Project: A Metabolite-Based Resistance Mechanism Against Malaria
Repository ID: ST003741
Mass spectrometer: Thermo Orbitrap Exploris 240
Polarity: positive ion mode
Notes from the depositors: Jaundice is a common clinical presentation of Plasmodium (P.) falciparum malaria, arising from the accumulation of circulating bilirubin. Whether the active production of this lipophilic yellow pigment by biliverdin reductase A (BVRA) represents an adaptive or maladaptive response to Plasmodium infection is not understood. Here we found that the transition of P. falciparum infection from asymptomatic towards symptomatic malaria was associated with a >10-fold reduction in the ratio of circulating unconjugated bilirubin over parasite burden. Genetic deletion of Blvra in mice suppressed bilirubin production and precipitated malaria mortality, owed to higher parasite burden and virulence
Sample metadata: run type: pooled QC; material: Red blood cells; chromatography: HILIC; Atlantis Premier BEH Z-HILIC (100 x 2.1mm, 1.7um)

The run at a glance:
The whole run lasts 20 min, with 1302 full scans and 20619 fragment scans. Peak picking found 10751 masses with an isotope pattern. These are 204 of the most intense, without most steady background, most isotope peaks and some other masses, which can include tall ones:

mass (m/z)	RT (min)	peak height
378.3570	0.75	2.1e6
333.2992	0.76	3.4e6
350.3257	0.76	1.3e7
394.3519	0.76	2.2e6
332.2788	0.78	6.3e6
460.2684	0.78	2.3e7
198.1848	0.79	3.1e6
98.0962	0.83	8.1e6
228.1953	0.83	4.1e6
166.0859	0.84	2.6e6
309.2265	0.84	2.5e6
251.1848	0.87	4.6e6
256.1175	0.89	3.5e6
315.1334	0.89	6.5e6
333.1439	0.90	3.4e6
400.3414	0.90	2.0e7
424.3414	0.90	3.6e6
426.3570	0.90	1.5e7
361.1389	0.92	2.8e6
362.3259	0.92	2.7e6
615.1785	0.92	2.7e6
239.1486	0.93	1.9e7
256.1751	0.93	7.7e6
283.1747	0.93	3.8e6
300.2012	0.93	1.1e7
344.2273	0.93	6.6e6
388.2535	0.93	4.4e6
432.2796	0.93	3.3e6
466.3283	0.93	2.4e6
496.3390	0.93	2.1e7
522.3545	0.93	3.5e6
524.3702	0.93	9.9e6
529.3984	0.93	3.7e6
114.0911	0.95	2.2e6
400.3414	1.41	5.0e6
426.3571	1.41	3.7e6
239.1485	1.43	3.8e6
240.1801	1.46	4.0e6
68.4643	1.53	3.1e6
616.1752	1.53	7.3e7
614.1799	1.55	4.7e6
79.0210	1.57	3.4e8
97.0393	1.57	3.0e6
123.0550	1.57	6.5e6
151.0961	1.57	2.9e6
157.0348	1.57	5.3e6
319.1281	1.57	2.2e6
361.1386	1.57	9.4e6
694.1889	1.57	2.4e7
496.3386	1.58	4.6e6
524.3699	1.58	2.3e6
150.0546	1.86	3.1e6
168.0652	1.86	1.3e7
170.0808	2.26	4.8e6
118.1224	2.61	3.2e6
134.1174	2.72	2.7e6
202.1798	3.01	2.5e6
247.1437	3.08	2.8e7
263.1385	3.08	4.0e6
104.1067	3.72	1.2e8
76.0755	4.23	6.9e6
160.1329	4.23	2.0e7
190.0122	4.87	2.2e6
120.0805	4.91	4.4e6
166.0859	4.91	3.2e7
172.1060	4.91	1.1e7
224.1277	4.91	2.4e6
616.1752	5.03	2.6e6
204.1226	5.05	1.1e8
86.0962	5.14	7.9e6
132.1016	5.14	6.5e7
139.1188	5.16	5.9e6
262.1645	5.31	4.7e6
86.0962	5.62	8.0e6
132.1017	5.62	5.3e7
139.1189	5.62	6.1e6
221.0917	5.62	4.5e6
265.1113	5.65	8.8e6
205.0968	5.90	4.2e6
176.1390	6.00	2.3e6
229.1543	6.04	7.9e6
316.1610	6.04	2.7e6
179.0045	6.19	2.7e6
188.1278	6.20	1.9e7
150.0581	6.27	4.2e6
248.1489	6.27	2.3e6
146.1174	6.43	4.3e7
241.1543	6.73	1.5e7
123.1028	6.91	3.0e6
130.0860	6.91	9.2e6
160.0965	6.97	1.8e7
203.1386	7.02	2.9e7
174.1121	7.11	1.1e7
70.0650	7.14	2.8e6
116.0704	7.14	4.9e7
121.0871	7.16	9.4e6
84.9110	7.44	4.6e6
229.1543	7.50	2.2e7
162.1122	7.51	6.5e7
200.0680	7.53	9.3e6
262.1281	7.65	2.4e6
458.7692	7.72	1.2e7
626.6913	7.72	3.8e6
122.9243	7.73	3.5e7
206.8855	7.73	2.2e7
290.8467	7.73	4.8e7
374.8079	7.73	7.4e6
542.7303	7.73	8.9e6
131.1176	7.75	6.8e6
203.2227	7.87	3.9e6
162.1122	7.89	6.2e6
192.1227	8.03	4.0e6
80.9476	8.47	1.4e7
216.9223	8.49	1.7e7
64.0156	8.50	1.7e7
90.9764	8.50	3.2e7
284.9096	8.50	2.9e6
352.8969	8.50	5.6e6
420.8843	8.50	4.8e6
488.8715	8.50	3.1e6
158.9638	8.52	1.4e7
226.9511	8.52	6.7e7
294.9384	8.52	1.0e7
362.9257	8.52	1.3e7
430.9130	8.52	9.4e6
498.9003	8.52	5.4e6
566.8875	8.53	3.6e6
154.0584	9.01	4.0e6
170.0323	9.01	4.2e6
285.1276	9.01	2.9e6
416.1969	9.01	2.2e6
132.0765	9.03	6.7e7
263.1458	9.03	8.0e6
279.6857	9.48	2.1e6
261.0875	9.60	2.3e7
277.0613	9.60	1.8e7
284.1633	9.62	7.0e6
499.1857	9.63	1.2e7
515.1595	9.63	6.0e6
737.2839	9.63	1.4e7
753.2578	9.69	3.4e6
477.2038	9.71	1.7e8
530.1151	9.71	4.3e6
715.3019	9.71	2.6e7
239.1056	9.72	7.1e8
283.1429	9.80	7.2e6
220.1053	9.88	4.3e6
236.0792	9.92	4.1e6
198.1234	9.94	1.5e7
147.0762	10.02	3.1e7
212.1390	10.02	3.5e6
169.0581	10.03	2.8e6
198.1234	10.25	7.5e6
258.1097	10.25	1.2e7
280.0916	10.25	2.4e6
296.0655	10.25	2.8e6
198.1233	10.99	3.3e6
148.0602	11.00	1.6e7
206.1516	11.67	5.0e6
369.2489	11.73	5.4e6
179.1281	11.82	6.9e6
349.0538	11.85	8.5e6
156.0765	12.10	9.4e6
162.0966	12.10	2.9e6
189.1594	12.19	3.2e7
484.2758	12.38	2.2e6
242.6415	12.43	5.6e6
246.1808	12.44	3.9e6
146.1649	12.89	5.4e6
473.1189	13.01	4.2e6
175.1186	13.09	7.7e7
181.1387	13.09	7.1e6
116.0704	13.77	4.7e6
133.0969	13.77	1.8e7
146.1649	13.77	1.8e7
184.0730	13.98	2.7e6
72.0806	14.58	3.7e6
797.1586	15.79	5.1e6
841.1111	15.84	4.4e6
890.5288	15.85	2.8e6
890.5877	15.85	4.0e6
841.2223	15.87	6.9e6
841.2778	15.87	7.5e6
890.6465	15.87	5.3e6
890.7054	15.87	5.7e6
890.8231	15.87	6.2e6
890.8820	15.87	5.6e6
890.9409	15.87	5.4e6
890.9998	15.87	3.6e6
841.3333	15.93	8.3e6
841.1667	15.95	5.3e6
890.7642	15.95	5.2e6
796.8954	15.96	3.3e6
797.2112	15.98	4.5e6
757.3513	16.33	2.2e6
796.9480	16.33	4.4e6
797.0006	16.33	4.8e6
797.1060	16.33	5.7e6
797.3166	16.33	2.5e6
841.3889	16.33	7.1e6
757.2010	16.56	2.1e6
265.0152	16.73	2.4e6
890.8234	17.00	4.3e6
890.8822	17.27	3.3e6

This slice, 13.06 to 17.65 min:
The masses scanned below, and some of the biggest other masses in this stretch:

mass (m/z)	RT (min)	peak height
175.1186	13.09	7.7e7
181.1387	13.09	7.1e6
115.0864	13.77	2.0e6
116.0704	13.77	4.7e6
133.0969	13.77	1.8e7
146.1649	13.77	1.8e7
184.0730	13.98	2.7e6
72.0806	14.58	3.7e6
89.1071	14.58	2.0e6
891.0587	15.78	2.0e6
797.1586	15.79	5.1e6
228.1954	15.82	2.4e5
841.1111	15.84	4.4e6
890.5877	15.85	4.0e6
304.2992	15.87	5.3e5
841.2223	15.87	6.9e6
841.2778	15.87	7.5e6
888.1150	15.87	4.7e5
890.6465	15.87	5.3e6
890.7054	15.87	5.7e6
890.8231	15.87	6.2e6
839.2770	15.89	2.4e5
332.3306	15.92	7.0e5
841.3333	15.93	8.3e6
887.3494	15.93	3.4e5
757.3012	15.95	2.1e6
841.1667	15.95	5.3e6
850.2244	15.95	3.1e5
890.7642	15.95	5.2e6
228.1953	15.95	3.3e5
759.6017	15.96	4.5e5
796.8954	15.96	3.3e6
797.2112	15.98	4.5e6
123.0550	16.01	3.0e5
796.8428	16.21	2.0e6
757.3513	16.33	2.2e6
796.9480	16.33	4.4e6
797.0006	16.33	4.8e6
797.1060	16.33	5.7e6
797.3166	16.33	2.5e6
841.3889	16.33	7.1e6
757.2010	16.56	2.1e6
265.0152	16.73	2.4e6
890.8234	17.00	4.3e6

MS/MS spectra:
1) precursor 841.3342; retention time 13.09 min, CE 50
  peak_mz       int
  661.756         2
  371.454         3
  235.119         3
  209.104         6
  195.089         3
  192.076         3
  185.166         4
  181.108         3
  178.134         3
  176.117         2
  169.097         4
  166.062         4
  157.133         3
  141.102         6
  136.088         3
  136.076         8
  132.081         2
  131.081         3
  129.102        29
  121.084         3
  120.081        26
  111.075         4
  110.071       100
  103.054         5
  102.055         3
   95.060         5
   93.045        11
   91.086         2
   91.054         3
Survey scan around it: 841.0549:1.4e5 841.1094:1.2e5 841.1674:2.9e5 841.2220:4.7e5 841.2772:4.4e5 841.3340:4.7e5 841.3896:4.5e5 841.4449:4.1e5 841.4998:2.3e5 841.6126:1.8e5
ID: Small ions: 141.102 C7H13N2O+, 129.102 C6H13N2O+, 120.081 C8H10N+, 110.071 C5H8N3+, 103.054 C8H7+, 95.060 C5H7N2+, 93.045 C5H5N2+. Commonly read as 120.081 (phenylalanine immonium), 110.071 (histidine immonium), though other structures fit. The spectrum may be mixed.

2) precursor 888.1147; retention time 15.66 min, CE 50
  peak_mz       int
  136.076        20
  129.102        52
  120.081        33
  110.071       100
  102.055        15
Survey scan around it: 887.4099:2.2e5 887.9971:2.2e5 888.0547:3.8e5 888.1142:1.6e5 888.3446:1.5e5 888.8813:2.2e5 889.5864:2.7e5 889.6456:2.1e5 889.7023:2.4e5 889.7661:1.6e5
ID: Small ions: 136.076 C8H10NO+, 129.102 C6H13N2O+, 120.081 C8H10N+, 110.071 C5H8N3+, 102.055 C4H8NO2+. Commonly read as 136.076 (tyrosine immonium), 120.081 (phenylalanine immonium), 110.071 (histidine immonium), though other structures fit. The spectrum may be mixed.

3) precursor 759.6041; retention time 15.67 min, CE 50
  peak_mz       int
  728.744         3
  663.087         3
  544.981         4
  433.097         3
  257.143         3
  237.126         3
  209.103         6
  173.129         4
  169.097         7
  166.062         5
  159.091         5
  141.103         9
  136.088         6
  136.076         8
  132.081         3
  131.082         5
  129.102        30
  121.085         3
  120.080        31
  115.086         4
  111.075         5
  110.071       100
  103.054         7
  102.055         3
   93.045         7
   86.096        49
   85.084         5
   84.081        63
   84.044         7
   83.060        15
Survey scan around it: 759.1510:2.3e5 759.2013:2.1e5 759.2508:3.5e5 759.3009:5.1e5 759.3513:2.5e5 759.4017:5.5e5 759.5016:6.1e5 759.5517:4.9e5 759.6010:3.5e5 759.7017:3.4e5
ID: Small ions: 169.097 C8H13N2O2+, 136.076 C8H10NO+, 129.102 C6H13N2O+, 120.080 C8H10N+, 110.071 C5H8N3+, 103.054 C8H7+, 93.045 C5H5N2+, 86.096 C5H12N+, 84.081 C5H10N+, 84.044 C4H6NO+, 83.060 C4H7N2+. Commonly read as 120.080 (phenylalanine immonium), 110.071 (histidine immonium), 86.096 (leucine or isoleucine immonium), though other structures fit. The spectrum may be mixed.

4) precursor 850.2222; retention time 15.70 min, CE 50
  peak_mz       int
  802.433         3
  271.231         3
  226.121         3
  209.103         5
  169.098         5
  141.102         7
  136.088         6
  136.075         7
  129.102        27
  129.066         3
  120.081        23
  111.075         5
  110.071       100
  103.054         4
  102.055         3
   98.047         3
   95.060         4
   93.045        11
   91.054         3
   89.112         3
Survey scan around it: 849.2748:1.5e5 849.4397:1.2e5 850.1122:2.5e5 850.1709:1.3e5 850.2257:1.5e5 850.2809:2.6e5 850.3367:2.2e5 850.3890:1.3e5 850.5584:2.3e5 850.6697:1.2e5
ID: Small ions: 141.102 C7H13N2O+, 136.075 C8H10NO+, 129.102 C6H13N2O+, 120.081 C8H10N+, 110.071 C5H8N3+, 93.045 C5H5N2+. Commonly read as 120.081 (phenylalanine immonium), 110.071 (histidine immonium), though other structures fit. The spectrum may be mixed.

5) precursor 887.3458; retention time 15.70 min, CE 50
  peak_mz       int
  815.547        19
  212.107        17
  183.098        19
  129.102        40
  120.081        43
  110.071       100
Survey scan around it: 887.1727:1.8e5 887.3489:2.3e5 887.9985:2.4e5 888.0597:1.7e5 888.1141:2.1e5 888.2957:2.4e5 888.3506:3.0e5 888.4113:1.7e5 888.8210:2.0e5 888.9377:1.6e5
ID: Small ions: 129.102 C6H13N2O+, 120.081 C8H10N+, 110.071 C5H8N3+. Commonly read as 120.081 (phenylalanine immonium), 110.071 (histidine immonium), though other structures fit. The spectrum may be mixed.

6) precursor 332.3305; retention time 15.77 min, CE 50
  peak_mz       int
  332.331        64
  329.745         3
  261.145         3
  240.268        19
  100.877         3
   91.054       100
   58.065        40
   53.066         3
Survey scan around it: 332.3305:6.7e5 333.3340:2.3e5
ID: Ion formula C23H42N+; adduct and structure open. Estimated probability 1.00. Class: Benzene and substituted derivatives.
Assigned peaks: 58.065 C3H8N+; 91.054 C7H7+; 240.268 C16H34N+ (C7H8 lost); 332.331 C23H42N+ (precursor)

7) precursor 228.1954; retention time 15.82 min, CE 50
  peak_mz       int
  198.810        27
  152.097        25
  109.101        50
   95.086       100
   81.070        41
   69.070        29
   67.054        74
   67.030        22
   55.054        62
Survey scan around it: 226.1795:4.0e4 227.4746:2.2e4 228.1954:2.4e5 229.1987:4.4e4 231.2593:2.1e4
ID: Ion formula C13H26NO2+; adduct and structure open. Estimated probability 1.00.
Assigned peaks: 55.054 C4H7+; 67.054 C5H7+; 69.070 C5H9+; 81.070 C6H9+; 95.086 C7H11+; 109.101 C8H13+

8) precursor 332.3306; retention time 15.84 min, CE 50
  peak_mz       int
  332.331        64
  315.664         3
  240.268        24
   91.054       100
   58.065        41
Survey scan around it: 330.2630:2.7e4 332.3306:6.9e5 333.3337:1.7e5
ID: Benzyl-dimethyl-tetradecylammonium, CCCCCCCCCCCCCC[N+](C)(C)Cc1ccccc1 or a close isomer (C23H42N, [M]+). Estimated probability 0.96. Class: Benzene and substituted derivatives.
Assigned peaks: 58.065 C3H8N+; 91.054 C7H7+; 240.268 C16H34N+ (C7H8 lost); 332.331 C23H42N+ (precursor)

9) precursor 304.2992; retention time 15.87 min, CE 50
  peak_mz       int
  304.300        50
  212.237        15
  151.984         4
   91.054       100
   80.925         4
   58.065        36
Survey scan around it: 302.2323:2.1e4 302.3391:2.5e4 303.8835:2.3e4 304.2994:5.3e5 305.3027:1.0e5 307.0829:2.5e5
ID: Ion formula C21H38N+; adduct and structure open. Estimated probability 1.00. Class: Benzene and substituted derivatives.
Assigned peaks: 58.065 C3H8N+; 91.054 C7H7+; 212.237 C14H30N+ (C7H8 lost); 304.300 C21H38N+ (precursor)

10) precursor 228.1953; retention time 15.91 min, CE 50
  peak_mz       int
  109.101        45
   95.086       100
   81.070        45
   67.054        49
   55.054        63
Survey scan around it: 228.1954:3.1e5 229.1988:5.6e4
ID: Ion formula C13H26NO2+; adduct and structure open. Estimated probability 1.00.
Assigned peaks: 55.054 C4H7+; 67.054 C5H7+; 81.070 C6H9+; 95.086 C7H11+; 109.101 C8H13+

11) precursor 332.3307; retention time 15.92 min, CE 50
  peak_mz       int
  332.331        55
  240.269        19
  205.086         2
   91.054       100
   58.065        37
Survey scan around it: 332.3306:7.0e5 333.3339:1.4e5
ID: Benzyl-dimethyl-tetradecylammonium, CCCCCCCCCCCCCC[N+](C)(C)Cc1ccccc1 or a close isomer (C23H42N, [M]+). Estimated probability 0.96. Class: Benzene and substituted derivatives.
Assigned peaks: 58.065 C3H8N+; 91.054 C7H7+; 240.269 C16H34N+ (C7H8 lost); 332.331 C23H42N+ (precursor)

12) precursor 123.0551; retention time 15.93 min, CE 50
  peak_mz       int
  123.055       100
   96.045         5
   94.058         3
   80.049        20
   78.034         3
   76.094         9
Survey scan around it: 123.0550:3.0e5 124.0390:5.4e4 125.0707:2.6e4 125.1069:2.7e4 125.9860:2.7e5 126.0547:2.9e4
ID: Ion C6H7N2O+, likely [M+H]+ of C6H6N2O; structure open. Estimated probability 0.91.
Ranked candidates for C6H6N2O [M+H]+: Nicotinamide, NC(=O)c1cccnc1 0.49; Isonicotinamide, NC(=O)c1ccncc1 0.14; something else 0.37
Assigned peaks: 78.034 C5H4N+ (CH3NO lost); 80.049 C5H6N+ (HNCO lost); 96.045 C5H6NO+ (HCN lost); 123.055 C6H7N2O+ (precursor)

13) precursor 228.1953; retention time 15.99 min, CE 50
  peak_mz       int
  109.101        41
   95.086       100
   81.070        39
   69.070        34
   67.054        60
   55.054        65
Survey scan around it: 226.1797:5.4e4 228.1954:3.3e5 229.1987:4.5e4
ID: Ion formula C13H26NO2+; adduct and structure open. Estimated probability 1.00.
Assigned peaks: 55.054 C4H7+; 67.054 C5H7+; 69.070 C5H9+; 81.070 C6H9+; 95.086 C7H11+; 109.101 C8H13+

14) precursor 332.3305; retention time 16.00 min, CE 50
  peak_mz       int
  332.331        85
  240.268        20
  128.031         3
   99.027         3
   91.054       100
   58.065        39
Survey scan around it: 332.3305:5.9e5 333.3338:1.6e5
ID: Ion formula C23H42N+; adduct and structure open. Estimated probability 1.00. Class: Benzene and substituted derivatives.
Assigned peaks: 58.065 C3H8N+; 91.054 C7H7+; 240.268 C16H34N+ (C7H8 lost); 332.331 C23H42N+ (precursor)

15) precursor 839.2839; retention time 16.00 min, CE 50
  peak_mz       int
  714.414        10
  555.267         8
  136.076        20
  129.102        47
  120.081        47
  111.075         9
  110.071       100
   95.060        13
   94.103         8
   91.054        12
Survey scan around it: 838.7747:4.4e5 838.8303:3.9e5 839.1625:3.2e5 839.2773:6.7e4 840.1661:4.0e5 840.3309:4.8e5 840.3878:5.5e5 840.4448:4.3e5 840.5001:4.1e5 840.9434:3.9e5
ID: Small ions: 136.076 C8H10NO+, 129.102 C6H13N2O+, 120.081 C8H10N+, 110.071 C5H8N3+, 95.060 C5H7N2+, 91.054 C7H7+. Commonly read as 136.076 (tyrosine immonium), 120.081 (phenylalanine immonium), 110.071 (histidine immonium), though other structures fit. The spectrum may be mixed.

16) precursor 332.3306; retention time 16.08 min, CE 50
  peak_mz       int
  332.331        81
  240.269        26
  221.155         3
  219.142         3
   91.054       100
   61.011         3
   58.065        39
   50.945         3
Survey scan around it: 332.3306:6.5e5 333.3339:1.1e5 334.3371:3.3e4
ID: Benzyl-dimethyl-tetradecylammonium, CCCCCCCCCCCCCC[N+](C)(C)Cc1ccccc1 or a close isomer (C23H42N, [M]+). Estimated probability 0.96. Class: Benzene and substituted derivatives.
Assigned peaks: 58.065 C3H8N+; 91.054 C7H7+; 240.269 C16H34N+ (C7H8 lost); 332.331 C23H42N+ (precursor)

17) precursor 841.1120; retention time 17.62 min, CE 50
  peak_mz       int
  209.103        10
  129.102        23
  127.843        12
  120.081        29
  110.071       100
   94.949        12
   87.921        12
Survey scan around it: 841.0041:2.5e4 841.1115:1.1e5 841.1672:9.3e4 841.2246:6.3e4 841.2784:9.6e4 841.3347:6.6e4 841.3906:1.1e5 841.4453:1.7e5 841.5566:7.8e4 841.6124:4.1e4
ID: Small ions: 129.102 C6H13N2O+, 110.071 C5H8N3+. Commonly read as 110.071 (histidine immonium), though other structures fit. The spectrum may be mixed.

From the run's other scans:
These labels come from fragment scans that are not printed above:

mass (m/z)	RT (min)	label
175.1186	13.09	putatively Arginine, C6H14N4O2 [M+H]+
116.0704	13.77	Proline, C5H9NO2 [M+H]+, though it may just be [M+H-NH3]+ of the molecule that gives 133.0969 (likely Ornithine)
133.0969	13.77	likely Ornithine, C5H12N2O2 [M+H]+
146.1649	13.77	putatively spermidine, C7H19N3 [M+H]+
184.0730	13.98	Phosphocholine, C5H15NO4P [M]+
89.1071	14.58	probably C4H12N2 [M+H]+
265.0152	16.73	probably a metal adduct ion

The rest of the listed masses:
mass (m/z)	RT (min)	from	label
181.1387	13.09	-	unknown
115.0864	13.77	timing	probably [M+H-H2O]+ of the molecule that gives 133.0969 (likely Ornithine)
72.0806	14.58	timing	probably [M+H-NH3]+ of the molecule that gives 89.1071 (C4H12N2)
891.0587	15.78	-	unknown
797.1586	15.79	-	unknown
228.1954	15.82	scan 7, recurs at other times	C13H26NO2+ (perhaps background, or a peak's tail)
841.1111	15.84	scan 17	unknown
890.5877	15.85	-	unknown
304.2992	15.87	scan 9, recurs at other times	C21H38N+ (perhaps background, or a peak's tail)
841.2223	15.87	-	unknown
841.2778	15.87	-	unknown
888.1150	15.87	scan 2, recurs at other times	unknown (perhaps background, or a peak's tail)
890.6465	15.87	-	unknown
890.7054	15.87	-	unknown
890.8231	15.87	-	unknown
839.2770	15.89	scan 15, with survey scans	probably an isotope peak of 838.2756
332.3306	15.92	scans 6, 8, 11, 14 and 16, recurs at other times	Benzyl-dimethyl-tetradecylammonium or an isomer, C23H42N [M]+, usually a lab contaminant (perhaps background, or a peak's tail)
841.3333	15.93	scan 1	unknown
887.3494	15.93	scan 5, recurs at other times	unknown (perhaps background, or a peak's tail)
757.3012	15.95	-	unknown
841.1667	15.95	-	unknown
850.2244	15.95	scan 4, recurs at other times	unknown (perhaps background, or a peak's tail)
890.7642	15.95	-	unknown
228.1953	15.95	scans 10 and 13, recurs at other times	C13H26NO2+ (perhaps background, or a peak's tail)
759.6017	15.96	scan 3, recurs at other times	unknown (perhaps background, or a peak's tail)
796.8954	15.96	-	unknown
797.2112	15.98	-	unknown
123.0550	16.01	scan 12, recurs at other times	probably C6H6N2O [M+H]+ (perhaps background, or a peak's tail)
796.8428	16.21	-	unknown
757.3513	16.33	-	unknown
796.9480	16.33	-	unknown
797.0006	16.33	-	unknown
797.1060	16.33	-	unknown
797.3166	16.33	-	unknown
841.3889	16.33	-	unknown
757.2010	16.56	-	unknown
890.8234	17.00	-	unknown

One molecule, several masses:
- At 13.77 min, 2 masses probably come from one molecule, likely Ornithine (C5H12N2O2): 133.0969 [M+H]+ and 115.0864 [M+H-H2O]+.
- At 14.58 min, 2 masses probably come from one molecule, C4H12N2: 89.1071 [M+H]+ and 72.0806 [M+H-NH3]+.